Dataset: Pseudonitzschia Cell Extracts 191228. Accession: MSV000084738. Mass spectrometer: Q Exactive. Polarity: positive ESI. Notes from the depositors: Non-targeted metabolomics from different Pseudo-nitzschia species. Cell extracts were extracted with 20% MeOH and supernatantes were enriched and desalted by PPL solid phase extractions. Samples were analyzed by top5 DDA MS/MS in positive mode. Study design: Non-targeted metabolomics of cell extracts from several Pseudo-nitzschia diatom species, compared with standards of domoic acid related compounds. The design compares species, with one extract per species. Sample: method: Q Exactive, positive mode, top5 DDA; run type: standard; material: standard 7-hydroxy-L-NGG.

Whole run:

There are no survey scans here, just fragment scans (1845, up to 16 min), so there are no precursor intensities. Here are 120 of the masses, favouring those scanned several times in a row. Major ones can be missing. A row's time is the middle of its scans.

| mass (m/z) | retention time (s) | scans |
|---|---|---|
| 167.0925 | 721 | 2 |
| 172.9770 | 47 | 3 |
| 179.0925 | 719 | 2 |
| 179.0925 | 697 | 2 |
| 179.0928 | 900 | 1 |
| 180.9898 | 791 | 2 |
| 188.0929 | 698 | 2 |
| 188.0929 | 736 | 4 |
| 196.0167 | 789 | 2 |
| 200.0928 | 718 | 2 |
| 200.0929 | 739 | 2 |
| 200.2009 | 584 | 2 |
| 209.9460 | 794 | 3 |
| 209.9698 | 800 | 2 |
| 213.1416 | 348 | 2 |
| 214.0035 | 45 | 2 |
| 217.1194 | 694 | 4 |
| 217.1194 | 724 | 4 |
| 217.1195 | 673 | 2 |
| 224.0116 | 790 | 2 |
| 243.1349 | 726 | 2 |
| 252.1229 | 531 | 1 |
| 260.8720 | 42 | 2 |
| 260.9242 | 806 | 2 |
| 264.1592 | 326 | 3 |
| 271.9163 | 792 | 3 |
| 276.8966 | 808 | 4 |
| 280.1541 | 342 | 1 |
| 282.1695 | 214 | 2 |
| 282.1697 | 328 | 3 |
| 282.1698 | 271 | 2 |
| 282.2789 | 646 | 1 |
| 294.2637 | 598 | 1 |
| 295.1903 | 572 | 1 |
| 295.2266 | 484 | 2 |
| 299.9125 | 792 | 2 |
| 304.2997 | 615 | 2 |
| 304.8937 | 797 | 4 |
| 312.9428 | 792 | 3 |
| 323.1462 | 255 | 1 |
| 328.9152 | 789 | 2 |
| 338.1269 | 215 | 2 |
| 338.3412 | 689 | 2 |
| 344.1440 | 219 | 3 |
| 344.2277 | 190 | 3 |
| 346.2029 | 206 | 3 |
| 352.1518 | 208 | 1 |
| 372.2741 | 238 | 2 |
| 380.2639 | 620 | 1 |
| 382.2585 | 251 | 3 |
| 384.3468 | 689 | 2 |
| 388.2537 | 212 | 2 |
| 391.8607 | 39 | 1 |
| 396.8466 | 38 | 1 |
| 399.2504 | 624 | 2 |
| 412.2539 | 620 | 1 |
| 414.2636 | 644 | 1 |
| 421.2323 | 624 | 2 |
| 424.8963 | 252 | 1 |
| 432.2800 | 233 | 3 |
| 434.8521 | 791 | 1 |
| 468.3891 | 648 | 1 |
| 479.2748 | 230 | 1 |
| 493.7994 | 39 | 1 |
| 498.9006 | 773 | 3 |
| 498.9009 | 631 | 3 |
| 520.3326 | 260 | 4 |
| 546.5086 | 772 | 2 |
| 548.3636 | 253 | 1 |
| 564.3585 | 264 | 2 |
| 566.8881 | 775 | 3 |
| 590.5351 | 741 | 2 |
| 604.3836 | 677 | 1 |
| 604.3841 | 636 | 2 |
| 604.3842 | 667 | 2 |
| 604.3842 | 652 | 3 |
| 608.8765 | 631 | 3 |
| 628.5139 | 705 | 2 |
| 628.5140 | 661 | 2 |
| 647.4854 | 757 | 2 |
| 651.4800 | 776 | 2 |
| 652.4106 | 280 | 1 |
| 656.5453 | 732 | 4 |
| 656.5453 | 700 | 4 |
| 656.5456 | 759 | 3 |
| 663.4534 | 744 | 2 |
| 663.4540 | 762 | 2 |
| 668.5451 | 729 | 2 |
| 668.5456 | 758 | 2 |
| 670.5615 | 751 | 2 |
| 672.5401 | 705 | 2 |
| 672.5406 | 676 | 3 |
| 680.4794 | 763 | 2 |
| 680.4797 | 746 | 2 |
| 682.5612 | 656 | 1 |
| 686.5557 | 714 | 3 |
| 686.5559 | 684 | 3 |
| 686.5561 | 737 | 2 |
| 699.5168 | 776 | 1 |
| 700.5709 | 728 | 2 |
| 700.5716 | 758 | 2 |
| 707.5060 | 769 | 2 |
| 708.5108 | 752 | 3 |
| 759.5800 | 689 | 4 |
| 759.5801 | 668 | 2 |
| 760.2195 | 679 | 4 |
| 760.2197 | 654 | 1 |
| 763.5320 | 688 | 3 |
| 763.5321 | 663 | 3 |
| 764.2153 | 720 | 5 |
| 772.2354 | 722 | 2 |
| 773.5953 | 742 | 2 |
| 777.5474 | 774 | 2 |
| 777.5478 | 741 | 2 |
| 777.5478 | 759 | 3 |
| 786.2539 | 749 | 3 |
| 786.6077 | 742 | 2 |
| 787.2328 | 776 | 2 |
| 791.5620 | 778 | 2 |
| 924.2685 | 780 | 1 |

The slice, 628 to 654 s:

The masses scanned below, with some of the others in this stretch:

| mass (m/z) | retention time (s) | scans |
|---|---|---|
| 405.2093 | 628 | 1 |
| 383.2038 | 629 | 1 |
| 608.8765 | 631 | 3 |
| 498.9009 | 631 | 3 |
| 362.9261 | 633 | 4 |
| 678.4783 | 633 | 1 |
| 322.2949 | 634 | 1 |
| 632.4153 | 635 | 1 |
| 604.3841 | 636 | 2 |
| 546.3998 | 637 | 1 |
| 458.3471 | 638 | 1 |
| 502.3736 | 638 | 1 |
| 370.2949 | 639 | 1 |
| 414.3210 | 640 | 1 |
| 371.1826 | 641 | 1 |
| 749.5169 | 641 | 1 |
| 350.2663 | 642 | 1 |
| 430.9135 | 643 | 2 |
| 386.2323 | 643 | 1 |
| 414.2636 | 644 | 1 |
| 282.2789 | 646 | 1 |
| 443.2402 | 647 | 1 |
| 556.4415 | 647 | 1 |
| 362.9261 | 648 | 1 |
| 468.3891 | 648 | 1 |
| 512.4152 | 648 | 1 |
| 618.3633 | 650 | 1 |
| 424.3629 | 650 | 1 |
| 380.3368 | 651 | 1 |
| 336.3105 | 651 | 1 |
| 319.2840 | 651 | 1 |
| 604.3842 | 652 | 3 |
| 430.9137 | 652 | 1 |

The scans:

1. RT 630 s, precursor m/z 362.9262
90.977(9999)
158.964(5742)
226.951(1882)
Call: Likely salt cluster ion.

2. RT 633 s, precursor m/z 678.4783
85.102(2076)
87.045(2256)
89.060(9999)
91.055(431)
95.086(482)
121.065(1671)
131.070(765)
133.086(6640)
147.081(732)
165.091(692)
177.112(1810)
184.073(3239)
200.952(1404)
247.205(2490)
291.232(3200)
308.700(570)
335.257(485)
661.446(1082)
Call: Unknown.

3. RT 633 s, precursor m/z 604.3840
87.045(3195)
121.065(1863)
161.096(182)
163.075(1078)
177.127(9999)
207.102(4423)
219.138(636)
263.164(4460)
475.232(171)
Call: Likely Cc1cc(CCC(=O)OCCOCCOCCOC(=O)CCc2cc(C)c(O)c(C(C)(C)C)c2)cc(C(C)(C)C)c1O (C34H50O8, [M+NH4]+). Class: Benzene and substituted derivatives.
Fragment ions:
  87.045: C4H7O2+
  121.065: C8H9O+
  163.075: C10H11O2+
  177.127: C12H17O+ (piece *Cc1cc(C)c(O)c(C(C)(C)C)c1)
  207.102: C12H15O3+
  219.138: C14H19O2+ (piece *C(=O)CCc1cc(C)c(O)c(C(C)(C)C)c1)
  263.164: C16H23O3+ (piece *CCOC(=O)CCc1cc(C)c(O)c(C(C)(C)C)c1)
Ranked candidates for C34H50O8 [M+NH4]+:
  Cc1cc(CCC(=O)OCCOCCOCCOC(=O)CCc2cc(C)c(O)c(C(C)(C)C)c2)cc(C(C)(C)C)c1O: 85%
  none of these: 15%

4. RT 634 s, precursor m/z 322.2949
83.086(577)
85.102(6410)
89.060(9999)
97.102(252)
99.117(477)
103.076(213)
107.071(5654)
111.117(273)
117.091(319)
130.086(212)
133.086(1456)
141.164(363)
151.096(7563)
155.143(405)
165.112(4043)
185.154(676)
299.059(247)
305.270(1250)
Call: [M+NH4]+ of C17H36O4; a weak lead is 2-[2-(2-undecoxyethoxy)ethoxy]ethanol, CCCCCCCCCCCOCCOCCOCCO or something close to it. Class: Organooxygen compounds.
Fragment ions:
  83.086: C6H11+
  85.102: C6H13+
  99.117: C7H15+
  107.071: C4H11O3+
  151.096: C6H15O4+ loss of C11H25N
  155.143: C10H19O+
  165.112: C7H17O4+ loss of C10H23N
  305.270: C17H37O4+ loss of NH3

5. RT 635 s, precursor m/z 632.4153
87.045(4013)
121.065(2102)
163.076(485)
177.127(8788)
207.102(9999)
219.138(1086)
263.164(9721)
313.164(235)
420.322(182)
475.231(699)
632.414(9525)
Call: Likely formula C36H54O8 ([M+NH4]+, ion C36H58NO8+).
Fragment ions:
  87.045: C4H7O2+
  121.065: C8H9O+
  163.076: C10H11O2+
  177.127: C12H17O+
  207.102: C12H15O3+
  219.138: C14H19O2+
  263.164: C16H23O3+
  632.414: precursor
Ranked candidates for C36H54O8 [M+NH4]+:
  Cc1cc(CCC(=O)OCCOCCCCOCCOC(=O)CCc2cc(C)c(O)c(C(C)(C)C)c2)cc(C(C)(C)C)c1O (in silico): 16%
  none of these: 84%

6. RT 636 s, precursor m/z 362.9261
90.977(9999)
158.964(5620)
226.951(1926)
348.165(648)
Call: Likely salt cluster ion.

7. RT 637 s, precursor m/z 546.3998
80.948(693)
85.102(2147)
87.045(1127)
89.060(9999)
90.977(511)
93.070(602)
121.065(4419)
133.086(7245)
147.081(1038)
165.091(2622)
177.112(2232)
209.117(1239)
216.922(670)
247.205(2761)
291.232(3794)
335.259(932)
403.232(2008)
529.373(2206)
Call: [M+NH4]+ of C29H52O8; a weak lead is CCCCCCCCCc1ccc(OCCOCCOCCOCCOCCOCCOCCO)cc1 or something close to it. Class: Benzene and substituted derivatives.
Fragment ions:
  85.102: C6H13+
  87.045: C4H7O2+
  93.070: C7H9+
  121.065: C8H9O+
  147.081: C10H11O+
  165.091: C10H13O2+
  209.117: C12H17O3+
  247.205: C17H27O+
  291.232: C19H31O2+
  403.232: C20H35O8+ loss of C9H21N
  529.373: C29H53O8+ loss of NH3
Ranked candidates for C29H52O8 [M+NH4]+:
  CCCCCCCCCc1ccc(OCCOCCOCCOCCOCCOCCOCCO)cc1: 22%
  CCCCCCC(C)(C)c1ccc(OCCOCCOCCOCCOCCOCCOCCO)cc1: 18%
  none of these: 60%

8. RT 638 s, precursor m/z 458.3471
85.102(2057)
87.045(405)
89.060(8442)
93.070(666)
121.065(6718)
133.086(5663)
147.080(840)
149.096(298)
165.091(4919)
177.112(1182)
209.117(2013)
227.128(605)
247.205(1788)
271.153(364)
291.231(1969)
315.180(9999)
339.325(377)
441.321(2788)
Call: The ion is C25H48NO6+. Class: Benzene and substituted derivatives.
Fragment ions:
  85.102: C6H13+
  87.045: C4H7O2+
  93.070: C7H9+
  121.065: C8H9O+
  147.080: C10H11O+
  165.091: C10H13O2+
  209.117: C12H17O3+
  227.128: C12H19O4+
  247.205: C17H27O+

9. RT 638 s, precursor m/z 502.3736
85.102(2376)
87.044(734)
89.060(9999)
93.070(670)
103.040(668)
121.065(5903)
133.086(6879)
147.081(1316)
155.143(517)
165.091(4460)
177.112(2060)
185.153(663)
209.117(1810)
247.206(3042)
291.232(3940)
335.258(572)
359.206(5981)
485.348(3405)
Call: Likely formula C27H48O7 ([M+NH4]+, ion C27H52NO7+). Class: Benzene and substituted derivatives.
Fragment ions:
  85.102: C6H13+
  87.044: C4H7O2+
  93.070: C7H9+
  103.040: C4H7O3+
  121.065: C8H9O+
  147.081: C10H11O+
  155.143: C10H19O+
  165.091: C10H13O2+
  185.153: C11H21O2+
  209.117: C12H17O3+
  247.206: C17H27O+
  359.206: C18H31O7+ loss of C9H21N
  485.348: C27H49O7+ loss of NH3
Ranked candidates for C27H48O7 [M+NH4]+:
  CCCCCCC(C)(C)c1ccc(OCCOCCOCCOCCOCCOCCO)cc1: 21%
  CCCCCCCCCc1ccc(OCCOCCOCCOCCOCCOCCO)cc1: 14%
  none of these: 65%

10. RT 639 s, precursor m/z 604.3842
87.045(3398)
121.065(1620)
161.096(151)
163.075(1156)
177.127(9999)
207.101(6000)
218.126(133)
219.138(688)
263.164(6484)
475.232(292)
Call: Likely Cc1cc(CCC(=O)OCCOCCOCCOC(=O)CCc2cc(C)c(O)c(C(C)(C)C)c2)cc(C(C)(C)C)c1O (C34H50O8, [M+NH4]+). Class: Benzene and substituted derivatives.
Fragment ions:
  87.045: C4H7O2+
  121.065: C8H9O+
  163.075: C10H11O2+
  177.127: C12H17O+ (piece *Cc1cc(C)c(O)c(C(C)(C)C)c1)
  207.101: C12H15O3+
  219.138: C14H19O2+ (piece *C(=O)CCc1cc(C)c(O)c(C(C)(C)C)c1)
Ranked candidates for C34H50O8 [M+NH4]+:
  Cc1cc(CCC(=O)OCCOCCOCCOC(=O)CCc2cc(C)c(O)c(C(C)(C)C)c2)cc(C(C)(C)C)c1O: 85%
  none of these: 15%

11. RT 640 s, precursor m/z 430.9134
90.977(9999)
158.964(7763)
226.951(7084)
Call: Likely salt cluster ion.

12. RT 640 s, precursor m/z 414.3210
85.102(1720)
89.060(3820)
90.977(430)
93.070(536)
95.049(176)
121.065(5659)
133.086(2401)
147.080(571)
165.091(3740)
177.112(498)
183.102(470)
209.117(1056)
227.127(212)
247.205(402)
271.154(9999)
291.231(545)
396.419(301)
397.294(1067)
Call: Likely formula C23H40O5 ([M+NH4]+, ion C23H44NO5+).
Fragment ions:
  85.102: C6H13+
  93.070: C7H9+
  121.065: C8H9O+
  147.080: C10H11O+
  165.091: C10H13O2+
  183.102: C10H15O3+
  209.117: C12H17O3+
  271.154: C14H23O5+ loss of C9H21N

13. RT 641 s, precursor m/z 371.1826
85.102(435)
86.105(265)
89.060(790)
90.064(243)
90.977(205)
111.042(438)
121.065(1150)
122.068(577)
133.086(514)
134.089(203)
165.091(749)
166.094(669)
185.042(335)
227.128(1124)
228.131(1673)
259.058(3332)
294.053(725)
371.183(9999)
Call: Best ion formula, uncertain: C20H28NaO5+.
Fragment ions:
  85.102: C6H13+
  111.042: C4H8NaO2+
  121.065: C8H9O+
  165.091: C10H13O2+
  185.042: C6H10NaO5+ loss of C14H18
  227.128: C12H19O4+ loss of C8H9NaO
  259.058: C12H12NaO5+ loss of C8H16
  371.183: precursor

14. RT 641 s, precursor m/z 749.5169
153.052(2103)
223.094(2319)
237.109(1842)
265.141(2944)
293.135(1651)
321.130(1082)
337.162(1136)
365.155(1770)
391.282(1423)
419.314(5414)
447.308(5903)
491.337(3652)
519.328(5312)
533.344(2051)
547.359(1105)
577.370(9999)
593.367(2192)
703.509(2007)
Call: Likely formula C41H74O10 ([M+Na]+, ion C41H74NaO10+).

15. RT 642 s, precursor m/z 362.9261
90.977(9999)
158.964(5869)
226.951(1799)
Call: Likely salt cluster ion.

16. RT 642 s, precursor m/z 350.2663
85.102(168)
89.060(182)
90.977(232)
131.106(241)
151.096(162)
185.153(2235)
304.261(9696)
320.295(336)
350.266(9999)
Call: Best ion formula, uncertain: C19H37NNaO3+.
Fragment ions:
  185.153: C11H21O2+ loss of C8H16NNaO
  304.261: C18H35NNaO+ loss of CH2O2
  350.266: precursor

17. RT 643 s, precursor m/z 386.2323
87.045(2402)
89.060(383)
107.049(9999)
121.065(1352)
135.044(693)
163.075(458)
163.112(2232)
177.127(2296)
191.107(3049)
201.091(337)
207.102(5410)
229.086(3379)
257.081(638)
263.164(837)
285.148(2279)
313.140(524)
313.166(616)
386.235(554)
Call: Likely formula C23H28O4 ([M+NH4]+, ion C23H32NO4+).
Fragment ions:
  87.045: C4H7O2+
  107.049: C7H7O+
  121.065: C8H9O+
  135.044: C8H7O2+
  163.075: C10H11O2+
  163.112: C11H15O+
  177.127: C12H17O+
  191.107: C12H15O2+ loss of C11H17NO2
  207.102: C12H15O3+ loss of C11H17NO
  229.086: C14H13O3+ loss of C9H19NO
  257.081: C15H13O4+ loss of C8H19N
  263.164: C16H23O3+ loss of C7H9NO
  285.148: C18H21O3+ loss of C5H11NO
  386.235: precursor

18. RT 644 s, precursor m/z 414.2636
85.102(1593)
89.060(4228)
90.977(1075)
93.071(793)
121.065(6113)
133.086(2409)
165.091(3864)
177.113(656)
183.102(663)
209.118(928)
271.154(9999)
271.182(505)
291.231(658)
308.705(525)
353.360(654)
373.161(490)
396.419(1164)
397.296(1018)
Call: Not annotated.

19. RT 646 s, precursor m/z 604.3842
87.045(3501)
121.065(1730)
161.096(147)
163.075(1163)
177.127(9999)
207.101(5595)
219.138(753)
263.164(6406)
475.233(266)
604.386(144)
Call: Likely Cc1cc(CCC(=O)OCCOCCOCCOC(=O)CCc2cc(C)c(O)c(C(C)(C)C)c2)cc(C(C)(C)C)c1O (C34H50O8, [M+NH4]+). Class: Benzene and substituted derivatives.
Fragment ions:
  87.045: C4H7O2+
  121.065: C8H9O+
  163.075: C10H11O2+
  177.127: C12H17O+ (piece *Cc1cc(C)c(O)c(C(C)(C)C)c1)
  207.101: C12H15O3+
  219.138: C14H19O2+ (piece *C(=O)CCc1cc(C)c(O)c(C(C)(C)C)c1)
  263.164: C16H23O3+ (piece *CCOC(=O)CCc1cc(C)c(O)c(C(C)(C)C)c1)
  604.386: precursor
Ranked candidates for C34H50O8 [M+NH4]+:
  Cc1cc(CCC(=O)OCCOCCOCCOC(=O)CCc2cc(C)c(O)c(C(C)(C)C)c2)cc(C(C)(C)C)c1O: 85%
  none of these: 15%

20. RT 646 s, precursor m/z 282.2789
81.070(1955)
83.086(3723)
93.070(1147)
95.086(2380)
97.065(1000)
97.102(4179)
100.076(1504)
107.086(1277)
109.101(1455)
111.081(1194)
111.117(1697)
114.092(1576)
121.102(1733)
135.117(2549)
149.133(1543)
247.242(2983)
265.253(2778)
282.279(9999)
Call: A weak lead: FA 18:1 amide, C18H35NO, [M+H]+.
Fragment ions:
  81.070: C6H9+
  83.086: C6H11+ loss of C12H25NO
  93.070: C7H9+
  95.086: C7H11+ loss of C11H25NO
  97.065: C6H9O+ loss of C12H27N
  97.102: C7H13+ loss of C11H23NO
  100.076: C5H10NO+ loss of C13H26
  107.086: C8H11+
  109.101: C8H13+ loss of C10H23NO
  111.081: C7H11O+ loss of C11H25N
  111.117: C8H15+ loss of C10H21NO
  114.092: C6H12NO+ loss of C12H24
  121.102: C9H13+
  135.117: C10H15+
  149.133: C11H17+
  247.242: C18H31+ loss of H2O + NH3
  265.253: C18H33O+ loss of NH3
  282.279: precursor

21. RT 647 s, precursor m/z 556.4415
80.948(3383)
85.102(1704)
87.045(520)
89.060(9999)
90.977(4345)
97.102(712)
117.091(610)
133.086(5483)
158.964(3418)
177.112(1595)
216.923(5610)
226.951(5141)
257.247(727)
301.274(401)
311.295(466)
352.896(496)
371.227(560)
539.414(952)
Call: [M+NH4]+ of C28H58O9; probably Octaethylene glycol monododecyl ether, CCCCCCCCCCCCOCCOCCOCCOCCOCCOCCOCCOCCO or a near isomer. Some main peaks are unassigned, so the spectrum may be mixed.

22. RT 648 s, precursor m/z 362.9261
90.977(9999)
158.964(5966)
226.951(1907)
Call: Likely salt cluster ion.

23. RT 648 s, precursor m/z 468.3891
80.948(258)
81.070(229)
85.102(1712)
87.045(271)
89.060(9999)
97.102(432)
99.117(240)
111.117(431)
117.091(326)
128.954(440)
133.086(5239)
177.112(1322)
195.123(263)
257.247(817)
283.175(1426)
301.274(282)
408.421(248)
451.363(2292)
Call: Likely formula C24H50O7 ([M+NH4]+, ion C24H54NO7+). Class: Organooxygen compounds.
Fragment ions:
  85.102: C6H13+
  97.102: C7H13+
  111.117: C8H15+
  257.247: C16H33O2+
  451.363: C24H51O7+ loss of NH3
Ranked candidates for C24H50O7 [M+NH4]+:
  Hexaethylene glycol monododecyl ether, CCCCCCCCCCCCOCCOCCOCCOCCOCCOCCO: 38%
  CCCCCCCCCCC(C)OCCOCCOCCOCCOCCOCCO (in silico): 5%
  none of these: 57%

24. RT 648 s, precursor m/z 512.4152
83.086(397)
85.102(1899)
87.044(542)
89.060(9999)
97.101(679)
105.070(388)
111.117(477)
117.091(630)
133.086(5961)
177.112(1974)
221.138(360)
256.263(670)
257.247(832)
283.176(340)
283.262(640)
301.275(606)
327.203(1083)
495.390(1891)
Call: [M+NH4]+ of C26H54O8; a weak lead is Dodecylheptaglycol, CCCCCCCCCCCCOCCOCCOCCOCCOCCOCCOCCO or something close to it. Class: Organooxygen compounds.
Fragment ions:
  85.102: C6H13+
  87.044: C4H7O2+
  89.060: C4H9O2+
  97.101: C7H13+
  111.117: C8H15+
  117.091: C6H13O2+
  133.086: C6H13O3+
  177.112: C8H17O4+
  327.203: C14H31O8+ loss of C12H27N
  495.390: C26H55O8+ loss of NH3

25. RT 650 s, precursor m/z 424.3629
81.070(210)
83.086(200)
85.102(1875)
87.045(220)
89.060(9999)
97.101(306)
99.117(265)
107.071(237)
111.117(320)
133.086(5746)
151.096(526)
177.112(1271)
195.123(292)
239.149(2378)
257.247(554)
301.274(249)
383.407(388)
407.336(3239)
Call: [M+NH4]+ of C22H46O6; probably Laureth-5, CCCCCCCCCCCCOCCOCCOCCOCCOCCO or a near isomer. Class: Organooxygen compounds.
Fragment ions:
  85.102: C6H13+
  151.096: C6H15O4+
  239.149: C10H23O6+ loss of C12H27N

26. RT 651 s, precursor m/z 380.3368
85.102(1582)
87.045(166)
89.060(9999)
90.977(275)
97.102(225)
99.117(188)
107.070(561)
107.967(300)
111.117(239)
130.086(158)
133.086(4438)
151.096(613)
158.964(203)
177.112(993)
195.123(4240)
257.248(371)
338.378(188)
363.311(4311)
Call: [M+NH4]+ of C20H42O5; probably 3,6,9,12-Tetraoxatetracosan-1-ol, CCCCCCCCCCCCOCCOCCOCCOCCO or a near isomer.
Fragment ions:
  85.102: C6H13+
  107.070: C4H11O3+
  151.096: C6H15O4+
  195.123: C8H19O5+ loss of C12H27N
  363.311: C20H43O5+ loss of NH3

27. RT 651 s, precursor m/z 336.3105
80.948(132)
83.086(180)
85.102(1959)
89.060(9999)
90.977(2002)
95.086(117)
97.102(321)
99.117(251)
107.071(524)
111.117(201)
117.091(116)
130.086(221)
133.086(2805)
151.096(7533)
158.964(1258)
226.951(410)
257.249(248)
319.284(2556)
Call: [M+NH4]+ of C18H38O4; probably Triethylene Glycol Monododecyl Ether, CCCCCCCCCCCCOCCOCCOCCO or a near isomer. Class: Organooxygen compounds.
Fragment ions:
  85.102: C6H13+
  107.071: C4H11O3+
  151.096: C6H15O4+ loss of C12H27N

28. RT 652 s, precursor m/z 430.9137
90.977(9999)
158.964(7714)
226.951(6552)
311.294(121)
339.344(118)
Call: Likely salt cluster ion.

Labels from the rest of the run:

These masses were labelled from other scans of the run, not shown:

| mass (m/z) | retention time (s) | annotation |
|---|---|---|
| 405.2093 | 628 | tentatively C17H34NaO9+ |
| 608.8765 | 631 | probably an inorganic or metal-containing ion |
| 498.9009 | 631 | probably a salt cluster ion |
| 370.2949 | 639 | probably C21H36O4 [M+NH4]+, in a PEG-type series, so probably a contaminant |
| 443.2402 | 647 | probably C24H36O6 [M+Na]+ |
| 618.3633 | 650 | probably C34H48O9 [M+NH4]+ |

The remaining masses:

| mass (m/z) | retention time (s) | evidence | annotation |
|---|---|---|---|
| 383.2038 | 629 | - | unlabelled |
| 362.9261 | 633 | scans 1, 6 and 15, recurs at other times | probably a salt cluster ion (perhaps background, or a peak's tail) |
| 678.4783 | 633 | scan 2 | unlabelled |
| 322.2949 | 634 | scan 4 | tentatively 2-[2-(2-undecoxyethoxy)ethoxy]ethanol or an isomer, C17H36O4 [M+NH4]+, usually a lab contaminant |
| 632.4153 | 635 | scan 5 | probably C36H54O8 [M+NH4]+ |
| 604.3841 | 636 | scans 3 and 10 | likely Cc1cc(CCC(=O)OCCOCCOCCOC(=O)CCc2cc(C)c(O)c(C(C)(C)C)c2)cc(C(C)(C)C)c1O, C34H50O8 [M+NH4]+, usually a lab contaminant |
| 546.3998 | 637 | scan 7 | tentatively CCCCCCCCCc1ccc(OCCOCCOCCOCCOCCOCCOCCO)cc1 or an isomer, C29H52O8 [M+NH4]+, usually a lab contaminant |
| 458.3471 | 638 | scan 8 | C25H48NO6+, in a PEG-type series, so probably a contaminant |
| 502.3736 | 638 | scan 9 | probably C27H48O7 [M+NH4]+, in a PEG-type series, so probably a contaminant |
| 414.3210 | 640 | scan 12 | probably C23H40O5 [M+NH4]+, in a PEG-type series, so probably a contaminant |
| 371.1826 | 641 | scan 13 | tentatively C20H28NaO5+ |
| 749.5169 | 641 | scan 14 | probably C41H74O10 [M+Na]+ |
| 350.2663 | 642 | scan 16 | tentatively C19H37NNaO3+ |
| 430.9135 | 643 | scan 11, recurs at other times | probably a salt cluster ion (perhaps background, or a peak's tail) |
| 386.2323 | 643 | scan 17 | probably C23H28O4 [M+NH4]+ |
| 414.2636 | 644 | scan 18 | unlabelled |
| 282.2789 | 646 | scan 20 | tentatively FA 18:1 amide, C18H35NO [M+H]+, usually a lab contaminant |
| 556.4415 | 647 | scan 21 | likely Octaethylene glycol monododecyl ether or an isomer, C28H58O9 [M+NH4]+ (the spectrum may be mixed), usually a lab contaminant |
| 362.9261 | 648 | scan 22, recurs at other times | probably a salt cluster ion (perhaps background, or a peak's tail) |
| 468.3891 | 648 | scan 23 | probably C24H50O7 [M+NH4]+, in a PEG-type series, so probably a contaminant |
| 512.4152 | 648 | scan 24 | tentatively Dodecylheptaglycol or an isomer, C26H54O8 [M+NH4]+, usually a lab contaminant |
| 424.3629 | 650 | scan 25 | likely Laureth-5 or an isomer, C22H46O6 [M+NH4]+, usually a lab contaminant |
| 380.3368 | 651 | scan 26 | likely 3,6,9,12-Tetraoxatetracosan-1-ol or an isomer, C20H42O5 [M+NH4]+, usually a lab contaminant |
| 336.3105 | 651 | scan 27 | likely Triethylene Glycol Monododecyl Ether or an isomer, C18H38O4 [M+NH4]+, usually a lab contaminant |
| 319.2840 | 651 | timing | probably [M+H]+ of the molecule that gives 336.3105 (likely Triethylene Glycol Monododecyl Ether or an isomer), usually a lab contaminant |
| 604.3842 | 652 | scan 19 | likely Cc1cc(CCC(=O)OCCOCCOCCOC(=O)CCc2cc(C)c(O)c(C(C)(C)C)c2)cc(C(C)(C)C)c1O, C34H50O8 [M+NH4]+, usually a lab contaminant |
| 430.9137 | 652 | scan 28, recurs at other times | probably a salt cluster ion (perhaps background, or a peak's tail) |

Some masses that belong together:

- At 651 s, 2 masses probably come from one molecule, likely Triethylene Glycol Monododecyl Ether or an isomer (C18H38O4), usually a lab contaminant: 336.3105 [M+NH4]+ and 319.2840 [M+H]+.